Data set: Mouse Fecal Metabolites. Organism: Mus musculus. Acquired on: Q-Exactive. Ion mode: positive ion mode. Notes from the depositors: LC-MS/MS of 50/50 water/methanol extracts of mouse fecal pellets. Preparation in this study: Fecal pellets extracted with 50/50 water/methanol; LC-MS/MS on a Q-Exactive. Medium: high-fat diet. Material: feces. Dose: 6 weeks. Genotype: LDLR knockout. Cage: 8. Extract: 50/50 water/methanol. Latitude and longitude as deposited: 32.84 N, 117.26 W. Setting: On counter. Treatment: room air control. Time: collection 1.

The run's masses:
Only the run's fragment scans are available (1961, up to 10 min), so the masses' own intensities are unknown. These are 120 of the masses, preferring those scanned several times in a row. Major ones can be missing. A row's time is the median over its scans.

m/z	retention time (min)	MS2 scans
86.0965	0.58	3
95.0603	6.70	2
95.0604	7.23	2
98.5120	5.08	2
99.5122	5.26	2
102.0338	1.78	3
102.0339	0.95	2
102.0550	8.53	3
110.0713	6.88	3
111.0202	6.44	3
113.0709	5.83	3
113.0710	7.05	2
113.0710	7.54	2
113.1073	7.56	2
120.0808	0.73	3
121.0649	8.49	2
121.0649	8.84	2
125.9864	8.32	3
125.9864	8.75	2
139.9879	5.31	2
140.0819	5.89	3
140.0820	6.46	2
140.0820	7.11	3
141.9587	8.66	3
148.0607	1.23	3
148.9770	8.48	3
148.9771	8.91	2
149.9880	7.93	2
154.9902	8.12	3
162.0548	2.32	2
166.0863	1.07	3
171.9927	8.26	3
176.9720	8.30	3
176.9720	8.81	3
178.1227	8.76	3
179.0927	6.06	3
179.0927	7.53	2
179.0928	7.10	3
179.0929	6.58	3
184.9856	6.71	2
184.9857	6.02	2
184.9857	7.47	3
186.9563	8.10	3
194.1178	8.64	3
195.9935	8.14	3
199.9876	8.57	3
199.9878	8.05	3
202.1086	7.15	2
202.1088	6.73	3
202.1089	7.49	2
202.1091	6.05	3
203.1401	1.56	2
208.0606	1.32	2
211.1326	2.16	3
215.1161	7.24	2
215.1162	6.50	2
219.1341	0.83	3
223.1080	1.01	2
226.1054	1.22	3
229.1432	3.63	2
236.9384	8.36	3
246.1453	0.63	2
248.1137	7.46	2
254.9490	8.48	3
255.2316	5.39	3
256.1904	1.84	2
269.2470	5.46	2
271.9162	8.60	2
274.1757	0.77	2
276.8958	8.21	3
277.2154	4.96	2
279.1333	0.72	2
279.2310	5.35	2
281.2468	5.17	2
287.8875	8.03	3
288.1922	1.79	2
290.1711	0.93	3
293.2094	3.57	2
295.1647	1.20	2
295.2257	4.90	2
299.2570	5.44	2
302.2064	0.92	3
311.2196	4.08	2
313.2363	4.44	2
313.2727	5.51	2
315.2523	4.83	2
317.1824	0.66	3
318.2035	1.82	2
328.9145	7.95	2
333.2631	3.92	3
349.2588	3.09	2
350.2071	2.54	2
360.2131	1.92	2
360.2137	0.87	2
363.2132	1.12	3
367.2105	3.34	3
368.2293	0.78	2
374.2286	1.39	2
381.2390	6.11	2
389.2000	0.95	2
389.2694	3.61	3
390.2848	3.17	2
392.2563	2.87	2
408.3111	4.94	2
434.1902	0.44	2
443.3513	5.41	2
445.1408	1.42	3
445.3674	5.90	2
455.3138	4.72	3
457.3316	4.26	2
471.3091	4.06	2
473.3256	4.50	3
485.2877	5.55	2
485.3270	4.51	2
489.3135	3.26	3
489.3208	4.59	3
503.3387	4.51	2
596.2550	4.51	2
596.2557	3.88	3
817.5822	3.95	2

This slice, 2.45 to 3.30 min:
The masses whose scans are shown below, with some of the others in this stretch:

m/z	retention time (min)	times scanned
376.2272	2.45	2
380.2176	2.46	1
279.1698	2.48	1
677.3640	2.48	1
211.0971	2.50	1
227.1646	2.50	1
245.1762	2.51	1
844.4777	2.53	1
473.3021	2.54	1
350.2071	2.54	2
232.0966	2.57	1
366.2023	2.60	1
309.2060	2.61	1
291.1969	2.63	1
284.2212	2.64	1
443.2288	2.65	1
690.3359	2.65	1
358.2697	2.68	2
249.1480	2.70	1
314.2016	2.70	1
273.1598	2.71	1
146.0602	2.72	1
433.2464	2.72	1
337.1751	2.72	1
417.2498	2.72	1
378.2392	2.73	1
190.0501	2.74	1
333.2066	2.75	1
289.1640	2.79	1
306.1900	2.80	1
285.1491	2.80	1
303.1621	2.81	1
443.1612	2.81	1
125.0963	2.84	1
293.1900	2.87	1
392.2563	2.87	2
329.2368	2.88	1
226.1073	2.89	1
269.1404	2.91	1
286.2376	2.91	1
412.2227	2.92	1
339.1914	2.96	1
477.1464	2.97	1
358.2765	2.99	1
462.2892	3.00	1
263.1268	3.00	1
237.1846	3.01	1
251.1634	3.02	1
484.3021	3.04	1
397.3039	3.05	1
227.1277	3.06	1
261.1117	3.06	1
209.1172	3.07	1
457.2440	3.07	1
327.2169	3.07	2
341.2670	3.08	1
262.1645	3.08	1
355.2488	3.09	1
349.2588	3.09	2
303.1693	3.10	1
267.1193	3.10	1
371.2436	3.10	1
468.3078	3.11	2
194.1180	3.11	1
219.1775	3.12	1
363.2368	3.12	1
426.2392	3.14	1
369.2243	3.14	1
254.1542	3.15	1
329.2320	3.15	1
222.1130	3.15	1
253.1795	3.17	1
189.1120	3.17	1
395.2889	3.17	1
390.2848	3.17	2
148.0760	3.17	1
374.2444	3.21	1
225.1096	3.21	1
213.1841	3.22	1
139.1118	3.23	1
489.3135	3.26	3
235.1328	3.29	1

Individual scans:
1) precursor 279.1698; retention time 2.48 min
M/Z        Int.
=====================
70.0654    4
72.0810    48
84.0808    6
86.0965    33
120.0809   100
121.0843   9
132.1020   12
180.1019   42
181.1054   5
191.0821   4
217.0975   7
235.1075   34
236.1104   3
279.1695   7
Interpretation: C15H23N2O3+; most likely C15H22N2O3 as [M+H]+. No structure assigned. Estimated probability 0.97.
Annotated peaks:
  70.0654 C4H8N+
  72.0810 C4H10N+
  84.0808 C5H10N+
  86.0965 C5H12N+
  120.0809 C8H10N+
  132.1020 C6H14NO2+
  180.1019 C10H14NO2+ (loss of C5H9NO)
  217.0975 C12H13N2O2+
  235.1075 C12H15N2O3+ (loss of C3H8)
  279.1695 precursor
Ranked candidates for C15H22N2O3 [M+H]+:
  0.20 COC(=O)C(Cc1ccccc1)NC(=O)C(N)C(C)C
  0.80 none of these

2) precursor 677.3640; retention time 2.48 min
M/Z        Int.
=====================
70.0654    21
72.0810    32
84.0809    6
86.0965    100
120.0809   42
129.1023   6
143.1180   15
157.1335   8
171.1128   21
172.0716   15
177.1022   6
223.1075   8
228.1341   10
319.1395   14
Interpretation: Fragments with one fitting formula: 120.0809 C8H10N+, 86.0965 C5H12N+, 84.0809 C5H10N+, 72.0810 C4H10N+, 70.0654 C4H8N+.

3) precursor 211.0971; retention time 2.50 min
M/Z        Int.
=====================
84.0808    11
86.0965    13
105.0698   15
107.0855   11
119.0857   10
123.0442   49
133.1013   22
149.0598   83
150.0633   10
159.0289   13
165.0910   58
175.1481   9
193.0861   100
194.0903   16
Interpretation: Mass differences fit H2O to 193.0861, CH2O2 to 165.0910. Fragments with one fitting formula: 133.1013 C10H13+, 119.0857 C9H11+, 107.0855 C8H11+, 105.0698 C8H9+.

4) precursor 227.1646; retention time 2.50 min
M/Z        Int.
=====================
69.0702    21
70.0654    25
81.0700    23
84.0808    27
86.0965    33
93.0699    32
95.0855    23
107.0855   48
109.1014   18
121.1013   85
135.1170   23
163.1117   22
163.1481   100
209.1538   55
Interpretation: Mass differences fit H2O to 209.1538, CH2O2 + H2O to 163.1481. Fragments with one fitting formula: 163.1481 C12H19+, 135.1170 C10H15+, 109.1014 C8H13+, 107.0855 C8H11+, 95.0855 C7H11+, 93.0699 C7H9+, 81.0700 C6H9+, 69.0702 C5H9+.

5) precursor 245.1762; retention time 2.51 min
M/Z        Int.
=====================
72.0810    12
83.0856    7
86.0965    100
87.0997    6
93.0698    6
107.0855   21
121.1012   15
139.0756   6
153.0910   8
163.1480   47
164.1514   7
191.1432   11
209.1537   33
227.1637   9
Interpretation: Fragments with one fitting formula: 86.0965 C5H12N+, 83.0856 C6H11+, 72.0810 C4H10N+.

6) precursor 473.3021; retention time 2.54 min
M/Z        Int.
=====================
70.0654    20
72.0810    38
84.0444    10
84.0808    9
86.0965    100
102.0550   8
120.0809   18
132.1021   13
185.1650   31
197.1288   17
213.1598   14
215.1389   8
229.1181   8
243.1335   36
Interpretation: Fragments with one fitting formula: 120.0809 C8H10N+, 102.0550 C4H8NO2+, 86.0965 C5H12N+, 84.0808 C5H10N+, 84.0444 C4H6NO+, 72.0810 C4H10N+, 70.0654 C4H8N+. Formula candidates: C27H41N2O5+, score 0.10.

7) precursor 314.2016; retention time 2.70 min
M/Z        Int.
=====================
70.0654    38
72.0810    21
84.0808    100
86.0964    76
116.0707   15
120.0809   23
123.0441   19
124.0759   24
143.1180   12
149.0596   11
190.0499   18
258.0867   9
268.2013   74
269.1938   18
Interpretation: Fragments with one fitting formula: 120.0809 C8H10N+, 86.0964 C5H12N+, 84.0808 C5H10N+, 72.0810 C4H10N+, 70.0654 C4H8N+.

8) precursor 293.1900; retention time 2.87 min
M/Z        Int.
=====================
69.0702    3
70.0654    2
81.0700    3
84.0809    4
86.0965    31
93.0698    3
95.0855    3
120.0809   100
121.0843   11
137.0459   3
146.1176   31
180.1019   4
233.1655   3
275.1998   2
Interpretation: Fragments with one fitting formula: 86.0965 C5H12N+.

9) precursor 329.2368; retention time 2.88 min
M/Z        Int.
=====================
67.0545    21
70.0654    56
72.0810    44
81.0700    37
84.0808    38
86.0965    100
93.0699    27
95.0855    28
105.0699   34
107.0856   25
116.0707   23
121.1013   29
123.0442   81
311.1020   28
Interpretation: Fragments with one fitting formula: 116.0707 C5H10NO2+, 107.0856 C8H11+, 105.0699 C8H9+, 95.0855 C7H11+, 93.0699 C7H9+, 86.0965 C5H12N+, 84.0808 C5H10N+, 81.0700 C6H9+, 72.0810 C4H10N+, 70.0654 C4H8N+, 67.0545 C5H7+.

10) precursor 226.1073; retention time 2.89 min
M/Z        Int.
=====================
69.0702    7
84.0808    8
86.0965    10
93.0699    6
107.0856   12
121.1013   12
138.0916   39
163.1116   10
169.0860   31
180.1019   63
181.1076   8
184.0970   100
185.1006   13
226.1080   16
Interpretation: C11H16NO4+; most likely C11H15NO4 as [M+H]+. No structure assigned. Estimated probability 0.77.
Annotated peaks:
  69.0702 C5H9+
  84.0808 C5H10N+
  86.0965 C5H12N+
  93.0699 C7H9+
  107.0856 C8H11+
  138.0916 C8H12NO+ (loss of C3H4O3)
  169.0860 C9H13O3+ (loss of C2H3NO)
  180.1019 C10H14NO2+ (loss of CH2O2)
  184.0970 C9H14NO3+ (loss of C2H2O)
  226.1080 precursor

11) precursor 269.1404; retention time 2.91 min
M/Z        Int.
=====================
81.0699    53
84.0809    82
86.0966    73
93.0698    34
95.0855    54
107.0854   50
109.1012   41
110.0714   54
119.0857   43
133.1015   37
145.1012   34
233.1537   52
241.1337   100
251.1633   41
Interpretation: Formula candidates: C15H17N4O+, score 0.61. Top candidate: [M+H]+ of C15H16N4O. Under C15H17N4O+: assigned ions: 145.1012 C11H13+, 133.1015 C10H13+, 119.0857 C9H11+, 110.0714 C5H8N3+, 109.1012 C8H13+, 107.0854 C8H11+, 95.0855 C7H11+, 93.0698 C7H9+, 86.0966 C5H12N+, 84.0809 C5H10N+, 81.0699 C6H9+.

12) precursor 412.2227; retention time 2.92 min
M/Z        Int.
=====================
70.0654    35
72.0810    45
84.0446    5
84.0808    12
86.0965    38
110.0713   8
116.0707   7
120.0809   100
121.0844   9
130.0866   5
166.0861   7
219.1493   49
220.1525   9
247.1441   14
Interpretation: C23H30N3O4+; most likely C23H29N3O4 as [M+H]+. No structure assigned. Estimated probability 0.96.
Annotated peaks:
  70.0654 C4H8N+
  72.0810 C4H10N+
  84.0446 C4H6NO+
  84.0808 C5H10N+
  86.0965 C5H12N+
  110.0713 C5H8N3+
  116.0707 C5H10NO2+
  120.0809 C8H10N+
  130.0866 C6H12NO2+
  166.0861 C9H12NO2+
  219.1493 C13H19N2O+
  247.1441 C14H19N2O2+
Ranked candidates for C23H29N3O4 [M+H]+:
  0.08 Val-Phe-Phe, CC(C)C(N)C(=O)NC(Cc1ccccc1)C(=O)NC(Cc1ccccc1)C(=O)O
  0.04 Phe-Val-Phe, CC(C)C(NC(=O)C(N)Cc1ccccc1)C(=O)NC(Cc1ccccc1)C(=O)O
  0.88 none of these

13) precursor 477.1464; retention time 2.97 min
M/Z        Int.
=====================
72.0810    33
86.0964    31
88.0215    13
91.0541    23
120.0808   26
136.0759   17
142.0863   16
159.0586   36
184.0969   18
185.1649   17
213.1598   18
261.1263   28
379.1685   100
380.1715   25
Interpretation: C19H30N2O8PS+; most likely C19H29N2O8PS as [M+H]+. No structure assigned. Estimated probability 0.97.
Annotated peaks:
  72.0810 C4H10N+
  86.0964 C5H12N+
  88.0215 C3H6NS+
  91.0541 C7H7+
  120.0808 C8H10N+
  136.0759 C8H10NO+
  142.0863 C7H12NO2+
  159.0586 C6H11N2OS+
  184.0969 C9H14NO3+
  185.1649 C10H21N2O+
  213.1598 C11H21N2O2+
  379.1685 C19H27N2O4S+ (loss of H3PO4)
Ranked candidates for C19H29N2O8PS [M+H]+:
  0.22 CC(C)(COP(=O)(O)O)C(O)C(=O)NCCC(=O)NCCSC(=O)Cc1ccccc1 (in silico)
  0.78 none of these

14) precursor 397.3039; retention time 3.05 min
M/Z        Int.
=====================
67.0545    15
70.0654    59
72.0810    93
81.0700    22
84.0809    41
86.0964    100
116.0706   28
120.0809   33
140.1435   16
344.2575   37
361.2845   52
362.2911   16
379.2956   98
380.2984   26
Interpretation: Mass differences fit H2O to 379.2956, 2 H2O to 361.2845. Formula candidates: C22H41N2O4+, score 0.84. Top candidate: [M+H]+ of C22H40N2O4. Under C22H41N2O4+: assigned product ions: 379.2956 C22H39N2O3+, 361.2845 C22H37N2O2+, 344.2575 C22H34NO2+, 140.1435 C9H18N+, 120.0809 C8H10N+, 116.0706 C5H10NO2+, 86.0964 C5H12N+, 84.0809 C5H10N+, 81.0700 C6H9+, 72.0810 C4H10N+, 70.0654 C4H8N+, 67.0545 C5H7+.

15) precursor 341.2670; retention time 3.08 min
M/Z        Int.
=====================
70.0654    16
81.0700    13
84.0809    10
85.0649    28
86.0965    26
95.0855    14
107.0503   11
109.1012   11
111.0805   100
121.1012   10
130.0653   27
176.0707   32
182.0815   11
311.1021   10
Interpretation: Fragments with one fitting formula: 130.0653 C9H8N+, 109.1012 C8H13+, 107.0503 C7H7O+, 95.0855 C7H11+, 86.0965 C5H12N+, 84.0809 C5H10N+, 81.0700 C6H9+, 70.0654 C4H8N+.

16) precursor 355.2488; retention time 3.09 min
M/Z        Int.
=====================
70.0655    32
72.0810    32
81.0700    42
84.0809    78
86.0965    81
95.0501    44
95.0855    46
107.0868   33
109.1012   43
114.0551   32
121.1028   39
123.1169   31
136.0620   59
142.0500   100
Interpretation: Fragments with one fitting formula: 142.0500 C6H8NO3+, 123.1169 C9H15+, 114.0551 C5H8NO2+, 109.1012 C8H13+, 107.0868 C8H11+, 95.0855 C7H11+, 95.0501 C6H7O+, 86.0965 C5H12N+, 84.0809 C5H10N+, 81.0700 C6H9+, 72.0810 C4H10N+, 70.0655 C4H8N+.

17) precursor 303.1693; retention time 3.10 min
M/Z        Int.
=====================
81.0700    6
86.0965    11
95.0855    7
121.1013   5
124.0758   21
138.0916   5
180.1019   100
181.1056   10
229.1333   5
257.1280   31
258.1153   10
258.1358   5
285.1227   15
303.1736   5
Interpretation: Best ion formula, uncertain: C17H23N2O3+. This scan alone may not settle the call. Estimated probability 0.60.
Annotated peaks:
  81.0700 C6H9+
  86.0965 C5H12N+
  95.0855 C7H11+
  124.0758 C7H10NO+
  138.0916 C8H12NO+
  180.1019 C10H14NO2+
  229.1333 C14H17N2O+ (loss of C3H6O2)
  257.1280 C15H17N2O2+ (loss of C2H6O)
  303.1736 precursor

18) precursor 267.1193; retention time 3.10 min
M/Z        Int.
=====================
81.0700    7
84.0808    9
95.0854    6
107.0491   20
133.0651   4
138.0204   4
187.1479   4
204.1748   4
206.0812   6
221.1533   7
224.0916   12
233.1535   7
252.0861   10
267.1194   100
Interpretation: Fragments with one fitting formula: 95.0854 C7H11+, 81.0700 C6H9+.

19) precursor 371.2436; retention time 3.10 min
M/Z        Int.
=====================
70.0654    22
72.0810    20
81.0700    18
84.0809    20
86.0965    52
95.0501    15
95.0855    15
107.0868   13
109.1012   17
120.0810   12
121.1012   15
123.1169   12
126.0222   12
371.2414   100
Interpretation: Fragments with one fitting formula: 123.1169 C9H15+, 120.0810 C8H10N+, 109.1012 C8H13+, 107.0868 C8H11+, 95.0855 C7H11+, 95.0501 C6H7O+, 86.0965 C5H12N+, 84.0809 C5H10N+, 81.0700 C6H9+, 72.0810 C4H10N+, 70.0654 C4H8N+. Formula candidates: C21H31N4O2+, score 0.16.

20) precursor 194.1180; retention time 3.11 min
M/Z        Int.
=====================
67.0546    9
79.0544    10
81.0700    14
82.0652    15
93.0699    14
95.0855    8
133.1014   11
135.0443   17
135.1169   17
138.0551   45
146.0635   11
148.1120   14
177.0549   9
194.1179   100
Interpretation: C11H16NO2+; most likely C11H15NO2 as [M+H]+. No structure assigned. Estimated probability 0.85.
Annotated peaks:
  67.0546 C5H7+
  79.0544 C6H7+
  81.0700 C6H9+
  82.0652 C5H8N+
  93.0699 C7H9+
  95.0855 C7H11+ (loss of C4H5NO2)
  133.1014 C10H13+ (loss of CH3NO2)
  135.0443 C8H7O2+ (loss of C3H9N)
  135.1169 C10H15+ (loss of CHNO2)
  138.0551 C7H8NO2+ (loss of C4H8)
  148.1120 C10H14N+ (loss of CH2O2)
  194.1179 precursor

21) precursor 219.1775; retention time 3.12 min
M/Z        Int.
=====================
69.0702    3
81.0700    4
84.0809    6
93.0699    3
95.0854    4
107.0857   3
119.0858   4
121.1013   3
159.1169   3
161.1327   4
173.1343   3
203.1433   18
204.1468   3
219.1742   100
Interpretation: No annotation.

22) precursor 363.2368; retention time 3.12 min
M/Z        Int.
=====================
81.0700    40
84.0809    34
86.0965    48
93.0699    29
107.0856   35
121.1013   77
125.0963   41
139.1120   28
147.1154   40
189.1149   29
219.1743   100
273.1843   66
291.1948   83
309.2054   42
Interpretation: Mass differences fit 3 H2O to 309.2054. Fragments with one fitting formula: 107.0856 C8H11+, 93.0699 C7H9+, 86.0965 C5H12N+, 84.0809 C5H10N+, 81.0700 C6H9+.

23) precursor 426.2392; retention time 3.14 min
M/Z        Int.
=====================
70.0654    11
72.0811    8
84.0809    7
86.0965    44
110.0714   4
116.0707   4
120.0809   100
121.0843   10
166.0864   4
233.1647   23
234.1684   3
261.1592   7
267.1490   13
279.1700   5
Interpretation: C24H32N3O4+; most likely C24H31N3O4 as [M+H]+. No structure assigned. Estimated probability 0.97.
Annotated peaks:
  70.0654 C4H8N+
  72.0811 C4H10N+
  84.0809 C5H10N+
  86.0965 C5H12N+
  120.0809 C8H10N+
  166.0864 C9H12NO2+
  233.1647 C14H21N2O+
  261.1592 C15H21N2O2+
  267.1490 C17H19N2O+
  279.1700 C15H23N2O3+
Ranked candidates for C24H31N3O4 [M+H]+:
  0.25 Phe-Leu-Phe, CC(C)CC(NC(=O)C(N)Cc1ccccc1)C(=O)NC(Cc1ccccc1)C(=O)O
  0.14 Leu-Phe-Phe, CC(C)CC(N)C(=O)NC(Cc1ccccc1)C(=O)NC(Cc1ccccc1)C(=O)O
  0.04 Phe-Phe-Leu, CC(C)CC(NC(=O)C(Cc1ccccc1)NC(=O)C(N)Cc1ccccc1)C(=O)O
  0.03 Phe-Ile-Phe, CCC(C)C(NC(=O)C(N)Cc1ccccc1)C(=O)NC(Cc1ccccc1)C(=O)O
  0.54 none of these

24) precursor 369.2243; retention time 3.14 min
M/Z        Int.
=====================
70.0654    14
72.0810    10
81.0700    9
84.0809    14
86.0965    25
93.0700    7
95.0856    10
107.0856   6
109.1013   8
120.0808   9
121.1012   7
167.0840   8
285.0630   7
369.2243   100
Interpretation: Fragments with one fitting formula: 120.0808 C8H10N+, 109.1013 C8H13+, 107.0856 C8H11+, 95.0856 C7H11+, 93.0700 C7H9+, 86.0965 C5H12N+, 84.0809 C5H10N+, 81.0700 C6H9+, 72.0810 C4H10N+, 70.0654 C4H8N+.

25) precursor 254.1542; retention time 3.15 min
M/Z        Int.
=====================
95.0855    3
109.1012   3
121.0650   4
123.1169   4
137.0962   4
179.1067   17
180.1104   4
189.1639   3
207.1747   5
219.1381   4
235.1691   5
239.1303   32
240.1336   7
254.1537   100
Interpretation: Best ion formula, uncertain: C17H20NO+. Estimated probability 0.74.
Annotated peaks:
  95.0855 C7H11+
  109.1012 C8H13+
  121.0650 C8H9O+
  123.1169 C9H15+
  137.0962 C9H13O+
  254.1537 precursor

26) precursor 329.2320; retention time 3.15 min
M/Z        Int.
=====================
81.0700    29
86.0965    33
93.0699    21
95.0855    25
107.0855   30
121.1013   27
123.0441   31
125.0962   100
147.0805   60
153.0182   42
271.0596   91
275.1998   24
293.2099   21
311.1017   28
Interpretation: Mass differences fit 2 H2O to 293.2099, 3 H2O to 275.1998. Fragments with one fitting formula: 107.0855 C8H11+, 95.0855 C7H11+, 93.0699 C7H9+, 86.0965 C5H12N+, 81.0700 C6H9+.

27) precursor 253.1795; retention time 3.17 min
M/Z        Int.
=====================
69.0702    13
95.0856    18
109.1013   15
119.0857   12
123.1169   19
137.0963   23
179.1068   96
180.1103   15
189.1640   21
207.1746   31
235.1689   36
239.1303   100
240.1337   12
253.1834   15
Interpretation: C15H25O3+; most likely C15H24O3 as [M+H]+. No structure assigned. Estimated probability 0.90.
Annotated peaks:
  69.0702 C5H9+
  95.0856 C7H11+
  109.1013 C8H13+
  119.0857 C9H11+
  123.1169 C9H15+
  137.0963 C9H13O+
  179.1068 C11H15O2+ (loss of C4H10O)
  189.1640 C14H21+ (loss of CH2O2 + H2O)
  207.1746 C14H23O+ (loss of CH2O2)
  235.1689 C15H23O2+ (loss of H2O)

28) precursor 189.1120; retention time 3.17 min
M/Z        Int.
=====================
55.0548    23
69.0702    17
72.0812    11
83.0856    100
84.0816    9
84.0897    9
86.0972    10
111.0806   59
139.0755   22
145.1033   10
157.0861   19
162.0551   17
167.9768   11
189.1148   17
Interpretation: Mass differences fit CH4O to 157.0861. Fragments with one fitting formula: 86.0972 C5H12N+, 84.0816 C5H10N+, 83.0856 C6H11+, 72.0812 C4H10N+, 69.0702 C5H9+, 55.0548 C4H7+.

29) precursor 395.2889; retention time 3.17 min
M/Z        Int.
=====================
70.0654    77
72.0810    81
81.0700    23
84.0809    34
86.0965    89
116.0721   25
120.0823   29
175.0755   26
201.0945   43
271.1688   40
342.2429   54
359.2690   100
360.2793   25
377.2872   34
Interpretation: C22H39N2O4+; most likely C22H38N2O4 as [M+H]+. No structure assigned. Estimated probability 0.86.
Annotated peaks:
  70.0654 C4H8N+
  72.0810 C4H10N+
  81.0700 C6H9+
  84.0809 C5H10N+
  86.0965 C5H12N+
  175.0755 C11H11O2+
  342.2429 C22H32NO2+ (loss of 2 H2O + NH3)
  359.2690 C22H35N2O2+ (loss of 2 H2O)

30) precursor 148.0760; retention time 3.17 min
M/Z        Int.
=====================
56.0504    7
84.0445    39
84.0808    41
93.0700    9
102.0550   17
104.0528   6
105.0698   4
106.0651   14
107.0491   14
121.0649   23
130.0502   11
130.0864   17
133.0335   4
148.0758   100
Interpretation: The ion is C9H10NO+. Estimated probability 0.97.
Annotated peaks:
  56.0504 C3H6N+ (loss of C6H4O)
  84.0445 C4H6NO+ (loss of C5H4)
  93.0700 C7H9+ (loss of C2HNO)
  105.0698 C8H9+ (loss of HNCO)
  106.0651 C7H8N+ (loss of C2H2O)
  107.0491 C7H7O+ (loss of C2H3N)
  121.0649 C8H9O+ (loss of HCN)
  148.0758 precursor

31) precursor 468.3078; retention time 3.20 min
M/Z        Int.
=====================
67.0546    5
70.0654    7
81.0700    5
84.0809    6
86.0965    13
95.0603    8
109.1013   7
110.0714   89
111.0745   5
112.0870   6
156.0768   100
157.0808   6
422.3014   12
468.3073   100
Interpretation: C24H42N3O6+; most likely C24H41N3O6 as [M+H]+. No structure assigned. Estimated probability 0.92. Class: Carboxylic acids and derivatives.
Annotated peaks:
  67.0546 C5H7+
  70.0654 C4H8N+
  81.0700 C6H9+
  84.0809 C5H10N+
  86.0965 C5H12N+
  95.0603 C5H7N2+
  109.1013 C8H13+
  110.0714 C5H8N3+
  112.0870 C5H10N3+
  156.0768 C6H10N3O2+
  422.3014 C23H40N3O4+ (loss of CH2O2)
  468.3073 precursor

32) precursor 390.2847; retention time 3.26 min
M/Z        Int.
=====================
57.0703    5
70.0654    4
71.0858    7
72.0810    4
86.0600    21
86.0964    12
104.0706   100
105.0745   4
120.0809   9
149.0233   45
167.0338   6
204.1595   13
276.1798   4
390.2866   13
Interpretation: Best ion formula, uncertain: C20H40NO6+. This spectrum alone may not be enough to confirm it. Estimated probability 0.58.
Annotated peaks:
  57.0703 C4H9+
  71.0858 C5H11+
  149.0233 C8H5O3+
  167.0338 C8H7O4+
  204.1595 C10H22NO3+
  276.1798 C13H26NO5+
  390.2866 precursor

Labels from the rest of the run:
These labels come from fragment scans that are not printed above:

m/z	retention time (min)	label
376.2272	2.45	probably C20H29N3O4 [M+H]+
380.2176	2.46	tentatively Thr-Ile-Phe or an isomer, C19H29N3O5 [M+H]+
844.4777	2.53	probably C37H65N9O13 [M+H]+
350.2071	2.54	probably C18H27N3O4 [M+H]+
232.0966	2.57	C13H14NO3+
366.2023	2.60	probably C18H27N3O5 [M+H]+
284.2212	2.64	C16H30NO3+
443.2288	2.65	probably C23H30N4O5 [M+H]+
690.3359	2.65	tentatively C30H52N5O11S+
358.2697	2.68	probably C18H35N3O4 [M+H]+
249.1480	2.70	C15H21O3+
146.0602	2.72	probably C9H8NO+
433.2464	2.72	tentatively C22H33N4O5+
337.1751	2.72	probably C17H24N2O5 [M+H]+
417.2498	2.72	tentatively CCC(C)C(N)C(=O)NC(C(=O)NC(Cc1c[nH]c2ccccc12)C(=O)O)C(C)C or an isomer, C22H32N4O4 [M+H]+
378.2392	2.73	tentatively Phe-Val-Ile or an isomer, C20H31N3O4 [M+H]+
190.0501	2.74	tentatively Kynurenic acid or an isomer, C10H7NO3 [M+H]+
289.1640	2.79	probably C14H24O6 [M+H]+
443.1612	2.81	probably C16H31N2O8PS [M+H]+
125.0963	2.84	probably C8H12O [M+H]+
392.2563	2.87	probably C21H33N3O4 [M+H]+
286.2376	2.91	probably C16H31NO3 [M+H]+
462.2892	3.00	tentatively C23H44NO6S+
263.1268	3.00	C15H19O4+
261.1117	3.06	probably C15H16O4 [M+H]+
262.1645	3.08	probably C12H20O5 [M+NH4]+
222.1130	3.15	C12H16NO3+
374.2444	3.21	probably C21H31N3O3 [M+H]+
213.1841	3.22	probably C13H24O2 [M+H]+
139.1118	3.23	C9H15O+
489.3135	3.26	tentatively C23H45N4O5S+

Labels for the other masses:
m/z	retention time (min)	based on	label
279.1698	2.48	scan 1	probably C15H22N2O3 [M+H]+
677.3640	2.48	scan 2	unassigned
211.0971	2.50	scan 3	unassigned
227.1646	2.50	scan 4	unassigned
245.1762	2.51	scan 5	unassigned
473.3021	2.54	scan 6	unassigned
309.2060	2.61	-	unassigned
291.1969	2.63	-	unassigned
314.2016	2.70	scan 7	unassigned
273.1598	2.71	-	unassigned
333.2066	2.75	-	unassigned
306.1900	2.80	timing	probably [M+NH4]+ of the molecule that gives 289.1640 (C14H24O6)
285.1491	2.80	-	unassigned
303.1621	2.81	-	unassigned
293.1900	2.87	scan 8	unassigned
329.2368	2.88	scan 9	unassigned
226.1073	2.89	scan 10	probably C11H15NO4 [M+H]+
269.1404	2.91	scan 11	unassigned
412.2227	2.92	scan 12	probably C23H29N3O4 [M+H]+
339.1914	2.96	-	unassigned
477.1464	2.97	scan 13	probably C19H29N2O8PS [M+H]+
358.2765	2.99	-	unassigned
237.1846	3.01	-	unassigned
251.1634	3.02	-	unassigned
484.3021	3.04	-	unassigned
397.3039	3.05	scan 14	unassigned
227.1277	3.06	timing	probably [M+H-H2O]+ of the molecule that gives 262.1645 (C12H20O5)
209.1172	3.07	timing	probably [M+H-2H2O]+ of the molecule that gives 262.1645 (C12H20O5)
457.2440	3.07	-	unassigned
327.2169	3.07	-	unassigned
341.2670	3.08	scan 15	unassigned
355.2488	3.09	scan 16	unassigned
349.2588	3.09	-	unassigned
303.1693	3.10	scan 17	tentatively C17H23N2O3+
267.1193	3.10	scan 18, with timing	probably [M+Na]+ of the molecule that gives 262.1645 (C12H20O5)
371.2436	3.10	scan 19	unassigned
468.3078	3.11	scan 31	probably C24H41N3O6 [M+H]+
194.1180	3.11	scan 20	probably C11H15NO2 [M+H]+
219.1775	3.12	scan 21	unassigned
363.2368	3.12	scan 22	unassigned
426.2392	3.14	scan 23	probably C24H31N3O4 [M+H]+
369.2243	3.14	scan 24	unassigned
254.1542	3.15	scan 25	tentatively C17H20NO+
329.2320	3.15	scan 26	unassigned
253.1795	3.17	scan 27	probably C15H24O3 [M+H]+
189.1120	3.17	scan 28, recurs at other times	unassigned (perhaps background, or a peak's tail)
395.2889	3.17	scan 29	probably C22H38N2O4 [M+H]+
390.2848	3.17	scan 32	tentatively C20H40NO6+
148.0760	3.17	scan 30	C9H10NO+
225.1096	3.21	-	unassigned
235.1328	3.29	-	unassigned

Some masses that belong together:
- At 2.79 min, 2 masses probably come from one molecule, C14H24O6: 289.1640 [M+H]+ and 306.1900 [M+NH4]+.
- At 3.08 min, 4 masses probably come from one molecule, C12H20O5: 262.1645 [M+NH4]+, 267.1193 [M+Na]+, 227.1277 [M+H-H2O]+ and 209.1172 [M+H-2H2O]+.